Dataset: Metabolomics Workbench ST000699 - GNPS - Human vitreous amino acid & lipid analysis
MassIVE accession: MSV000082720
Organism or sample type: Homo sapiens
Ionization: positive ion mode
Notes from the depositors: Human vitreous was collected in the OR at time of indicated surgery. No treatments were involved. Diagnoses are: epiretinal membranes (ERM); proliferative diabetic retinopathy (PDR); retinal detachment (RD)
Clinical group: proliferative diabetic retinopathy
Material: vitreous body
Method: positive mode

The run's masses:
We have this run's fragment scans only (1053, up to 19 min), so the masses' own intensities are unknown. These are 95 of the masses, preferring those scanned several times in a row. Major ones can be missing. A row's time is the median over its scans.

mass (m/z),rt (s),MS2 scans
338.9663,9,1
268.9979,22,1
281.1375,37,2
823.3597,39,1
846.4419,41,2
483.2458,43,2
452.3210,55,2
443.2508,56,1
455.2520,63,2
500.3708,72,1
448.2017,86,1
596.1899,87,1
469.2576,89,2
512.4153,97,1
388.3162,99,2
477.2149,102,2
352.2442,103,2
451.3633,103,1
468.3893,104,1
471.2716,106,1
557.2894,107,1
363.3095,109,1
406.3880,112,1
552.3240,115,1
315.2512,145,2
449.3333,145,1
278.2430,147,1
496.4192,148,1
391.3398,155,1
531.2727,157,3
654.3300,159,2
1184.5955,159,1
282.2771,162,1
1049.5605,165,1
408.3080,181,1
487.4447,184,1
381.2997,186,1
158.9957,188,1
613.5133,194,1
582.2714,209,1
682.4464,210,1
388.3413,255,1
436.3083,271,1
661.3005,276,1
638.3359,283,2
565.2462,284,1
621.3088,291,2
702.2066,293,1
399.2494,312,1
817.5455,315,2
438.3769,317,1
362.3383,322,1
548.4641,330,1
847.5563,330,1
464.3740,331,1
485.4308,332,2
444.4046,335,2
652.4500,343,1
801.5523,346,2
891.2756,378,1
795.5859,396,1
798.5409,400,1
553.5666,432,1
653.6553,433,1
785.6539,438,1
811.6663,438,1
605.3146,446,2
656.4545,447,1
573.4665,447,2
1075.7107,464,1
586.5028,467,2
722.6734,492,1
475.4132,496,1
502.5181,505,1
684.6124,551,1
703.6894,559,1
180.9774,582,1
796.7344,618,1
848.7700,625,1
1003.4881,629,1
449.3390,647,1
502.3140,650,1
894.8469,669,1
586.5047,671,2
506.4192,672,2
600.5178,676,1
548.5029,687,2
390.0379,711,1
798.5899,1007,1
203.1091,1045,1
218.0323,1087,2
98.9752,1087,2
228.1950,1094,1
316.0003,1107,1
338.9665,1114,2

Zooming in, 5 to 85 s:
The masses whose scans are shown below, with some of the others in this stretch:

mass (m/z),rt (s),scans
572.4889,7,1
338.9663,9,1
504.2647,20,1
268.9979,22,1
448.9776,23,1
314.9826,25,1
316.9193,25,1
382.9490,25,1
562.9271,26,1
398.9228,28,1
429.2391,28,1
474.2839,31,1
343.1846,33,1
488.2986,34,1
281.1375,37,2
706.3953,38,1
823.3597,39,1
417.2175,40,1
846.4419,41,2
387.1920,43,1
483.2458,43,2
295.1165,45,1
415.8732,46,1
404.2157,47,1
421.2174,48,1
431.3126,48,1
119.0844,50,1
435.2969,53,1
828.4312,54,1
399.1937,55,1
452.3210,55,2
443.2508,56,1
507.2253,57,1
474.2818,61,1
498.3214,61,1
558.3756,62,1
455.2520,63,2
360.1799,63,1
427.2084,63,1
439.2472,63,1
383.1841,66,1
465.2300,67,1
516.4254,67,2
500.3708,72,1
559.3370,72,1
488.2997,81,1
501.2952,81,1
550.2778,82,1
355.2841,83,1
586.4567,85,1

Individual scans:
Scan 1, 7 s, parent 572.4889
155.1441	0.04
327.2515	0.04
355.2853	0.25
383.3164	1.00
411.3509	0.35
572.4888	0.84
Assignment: Peaks explained: 383.3164 C23H43O4+, 355.2853 C21H39O4+, 327.2515 C19H35O4+, 155.1441 C10H19O+. triacylglycerol; TG 30:0; C33H62O6; [M+NH4]+.

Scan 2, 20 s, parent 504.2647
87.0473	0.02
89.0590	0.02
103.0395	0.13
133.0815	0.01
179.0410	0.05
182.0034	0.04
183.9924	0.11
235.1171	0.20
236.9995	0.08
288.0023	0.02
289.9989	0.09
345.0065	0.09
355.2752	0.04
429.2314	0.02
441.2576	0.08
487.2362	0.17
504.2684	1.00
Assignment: By mass alone: 103.0395 C4H7O3+, 89.0590 C4H9O2+. No confident formula. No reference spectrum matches.

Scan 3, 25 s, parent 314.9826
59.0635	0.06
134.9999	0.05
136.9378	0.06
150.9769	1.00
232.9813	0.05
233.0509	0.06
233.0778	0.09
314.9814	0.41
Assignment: Reads as inorganic or metal-containing ion. This scan alone may not settle the call.

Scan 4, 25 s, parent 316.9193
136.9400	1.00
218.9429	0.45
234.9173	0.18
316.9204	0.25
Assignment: Reads as salt cluster ion (C4H9O8PNaK2+).

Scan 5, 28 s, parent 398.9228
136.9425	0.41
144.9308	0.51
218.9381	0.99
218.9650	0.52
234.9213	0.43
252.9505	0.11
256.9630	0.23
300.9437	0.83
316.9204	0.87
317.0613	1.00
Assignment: Reads as inorganic or metal-containing ion.

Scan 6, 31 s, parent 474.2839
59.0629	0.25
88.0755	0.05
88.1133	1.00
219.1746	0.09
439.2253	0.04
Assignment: By mass alone: 88.1133 C5H14N+. Ranked ion formulas (unconfirmed): C27H40NO6+ 0.36. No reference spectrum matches.

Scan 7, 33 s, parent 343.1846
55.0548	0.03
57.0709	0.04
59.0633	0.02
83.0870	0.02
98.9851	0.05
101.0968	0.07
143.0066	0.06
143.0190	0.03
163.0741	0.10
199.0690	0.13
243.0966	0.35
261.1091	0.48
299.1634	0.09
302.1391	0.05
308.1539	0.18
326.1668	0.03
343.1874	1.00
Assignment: By mass alone: 101.0968 C6H13O+, 57.0709 C4H9+, 55.0548 C4H7+. No confident formula. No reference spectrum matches.

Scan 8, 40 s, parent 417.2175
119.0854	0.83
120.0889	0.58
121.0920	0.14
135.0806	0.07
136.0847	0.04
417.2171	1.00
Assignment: Ranked ion formulas (unconfirmed): C26H29N2O3+ 0.57. If right, neutral C26H28N2O3, [M+H]+. Assuming C26H29N2O3+: assigned ions: 135.0806 C9H11O+, 119.0854 C9H11+. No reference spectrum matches.

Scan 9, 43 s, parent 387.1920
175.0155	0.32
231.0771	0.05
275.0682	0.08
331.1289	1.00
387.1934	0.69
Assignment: Mass differences fit C4H8 to 331.1289. Ranked ion formulas (unconfirmed): C19H32O6P+ 0.35. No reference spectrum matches.

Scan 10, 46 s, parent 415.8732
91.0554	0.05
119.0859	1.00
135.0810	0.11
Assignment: By mass alone: 119.0859 C9H11+, 91.0554 C7H7+. No confident formula. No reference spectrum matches.

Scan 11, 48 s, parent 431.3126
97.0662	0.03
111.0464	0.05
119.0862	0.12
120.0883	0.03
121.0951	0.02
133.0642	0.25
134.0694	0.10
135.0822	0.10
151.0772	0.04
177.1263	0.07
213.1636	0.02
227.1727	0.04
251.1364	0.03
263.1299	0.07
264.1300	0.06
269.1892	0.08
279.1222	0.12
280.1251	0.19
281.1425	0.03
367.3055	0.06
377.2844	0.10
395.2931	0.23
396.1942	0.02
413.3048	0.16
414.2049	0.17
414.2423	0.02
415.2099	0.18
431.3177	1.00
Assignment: Mass differences fit H2O to 413.3048, 2 H2O to 395.2931. Peaks explained: 413.3048 C27H41O3+, 395.2931 C27H39O2+, 133.0642 C9H9O+, 119.0862 C9H11+. [M+H]+ of C27H42O4, probably CC(CCCC(C)C1CCC2C3C(O)CC4=CC(=O)CCC4(C)C3CCC12C)C(=O)O.

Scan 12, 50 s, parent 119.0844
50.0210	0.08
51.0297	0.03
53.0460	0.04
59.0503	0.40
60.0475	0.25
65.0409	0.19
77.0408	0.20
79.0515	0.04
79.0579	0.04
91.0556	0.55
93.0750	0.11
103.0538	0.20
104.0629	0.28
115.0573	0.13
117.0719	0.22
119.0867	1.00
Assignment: Tentative composition C9H11+. This scan alone may not settle the call.

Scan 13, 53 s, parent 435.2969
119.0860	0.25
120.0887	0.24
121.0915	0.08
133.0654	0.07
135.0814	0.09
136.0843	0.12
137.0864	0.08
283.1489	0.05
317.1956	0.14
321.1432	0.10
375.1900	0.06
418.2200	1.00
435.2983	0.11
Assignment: By mass alone: 135.0814 C9H11O+, 119.0860 C9H11+. No confident formula. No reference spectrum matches.

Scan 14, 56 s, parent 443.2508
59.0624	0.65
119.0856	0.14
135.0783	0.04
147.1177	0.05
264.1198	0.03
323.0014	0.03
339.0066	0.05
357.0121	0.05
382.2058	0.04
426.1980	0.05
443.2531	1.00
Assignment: By mass alone: 147.1177 C11H15+, 119.0856 C9H11+. No confident formula. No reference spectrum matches.

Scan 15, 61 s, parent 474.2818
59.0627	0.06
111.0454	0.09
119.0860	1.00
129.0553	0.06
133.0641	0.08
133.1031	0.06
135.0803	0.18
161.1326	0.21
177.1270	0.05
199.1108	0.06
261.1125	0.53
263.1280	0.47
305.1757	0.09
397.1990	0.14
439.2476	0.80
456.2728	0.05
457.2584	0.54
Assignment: Mass differences fit NH3 to 457.2584, H2O + NH3 to 439.2476. Fragments: 457.2584 C27H37O6+, 439.2476 C27H35O5+, 261.1125 C15H17O4+, 119.0860 C9H11+. Tentative composition C27H40NO6+.

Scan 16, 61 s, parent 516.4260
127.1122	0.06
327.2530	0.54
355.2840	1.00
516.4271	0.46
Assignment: Fragment formulas: 355.2840 C21H39O4+, 327.2530 C19H35O4+, 127.1122 C8H15O+. C29H58NO6+; most likely C29H54O6 as [M+NH4]+. No structure assigned. Class: Glycerolipids.

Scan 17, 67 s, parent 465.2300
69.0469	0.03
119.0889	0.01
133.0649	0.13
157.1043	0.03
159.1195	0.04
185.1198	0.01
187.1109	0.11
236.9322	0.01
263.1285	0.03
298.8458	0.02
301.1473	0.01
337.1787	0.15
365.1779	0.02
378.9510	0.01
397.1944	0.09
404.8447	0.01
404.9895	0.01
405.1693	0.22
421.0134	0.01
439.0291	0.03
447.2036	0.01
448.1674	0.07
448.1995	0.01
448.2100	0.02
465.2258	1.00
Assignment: Ranked ion formulas (unconfirmed): C29H29N4O2+ 0.09. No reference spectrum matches.

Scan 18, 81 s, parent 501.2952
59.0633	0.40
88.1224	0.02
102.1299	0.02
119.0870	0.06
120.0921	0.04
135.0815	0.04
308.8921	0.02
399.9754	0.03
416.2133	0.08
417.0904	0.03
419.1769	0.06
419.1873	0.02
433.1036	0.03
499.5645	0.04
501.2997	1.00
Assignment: Tentative composition C28H41N2O6+. This ion alone may not settle the call.

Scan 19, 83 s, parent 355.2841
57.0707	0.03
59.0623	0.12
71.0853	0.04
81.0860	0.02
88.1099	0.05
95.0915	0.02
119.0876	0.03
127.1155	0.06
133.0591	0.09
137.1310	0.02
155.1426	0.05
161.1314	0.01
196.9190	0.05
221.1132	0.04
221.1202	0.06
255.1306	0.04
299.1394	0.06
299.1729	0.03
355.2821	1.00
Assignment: Tentative composition C21H39O4+. The call may need more than this one scan.

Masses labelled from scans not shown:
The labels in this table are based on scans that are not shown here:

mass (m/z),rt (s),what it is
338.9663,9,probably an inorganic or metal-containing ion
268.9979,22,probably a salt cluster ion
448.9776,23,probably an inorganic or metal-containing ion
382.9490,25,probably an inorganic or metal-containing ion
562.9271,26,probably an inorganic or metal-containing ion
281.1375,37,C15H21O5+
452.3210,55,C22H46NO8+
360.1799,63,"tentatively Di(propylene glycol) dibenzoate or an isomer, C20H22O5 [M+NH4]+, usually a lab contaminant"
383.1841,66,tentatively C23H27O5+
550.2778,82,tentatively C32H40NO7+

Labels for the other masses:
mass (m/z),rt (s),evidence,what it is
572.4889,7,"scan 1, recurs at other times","TG 30:0, C33H62O6 [M+NH4]+ (perhaps background, or a peak's tail)"
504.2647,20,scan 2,unlabelled
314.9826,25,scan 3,probably an inorganic or metal-containing ion
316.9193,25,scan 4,probably a salt cluster ion
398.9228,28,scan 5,probably an inorganic or metal-containing ion
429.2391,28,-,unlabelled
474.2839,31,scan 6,unlabelled
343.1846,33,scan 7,unlabelled
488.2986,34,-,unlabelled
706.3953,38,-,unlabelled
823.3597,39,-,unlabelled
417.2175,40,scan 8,unlabelled
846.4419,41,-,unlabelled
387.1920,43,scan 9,unlabelled
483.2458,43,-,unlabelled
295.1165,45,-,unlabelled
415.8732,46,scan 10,unlabelled
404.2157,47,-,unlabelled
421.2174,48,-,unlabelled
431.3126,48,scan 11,"likely CC(CCCC(C)C1CCC2C3C(O)CC4=CC(=O)CCC4(C)C3CCC12C)C(=O)O, C27H42O4 [M+H]+"
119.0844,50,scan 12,tentatively C9H11+
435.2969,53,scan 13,unlabelled
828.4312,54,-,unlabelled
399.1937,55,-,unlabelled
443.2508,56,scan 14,unlabelled
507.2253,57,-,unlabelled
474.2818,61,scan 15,tentatively C27H40NO6+
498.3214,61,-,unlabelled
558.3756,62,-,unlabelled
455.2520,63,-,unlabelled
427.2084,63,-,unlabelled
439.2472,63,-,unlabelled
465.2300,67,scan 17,unlabelled
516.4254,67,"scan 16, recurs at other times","probably C29H54O6 [M+NH4]+ (perhaps background, or a peak's tail)"
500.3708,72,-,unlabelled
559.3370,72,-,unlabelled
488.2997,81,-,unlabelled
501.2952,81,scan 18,tentatively C28H41N2O6+
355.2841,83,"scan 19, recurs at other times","tentatively C21H39O4+ (perhaps background, or a peak's tail)"
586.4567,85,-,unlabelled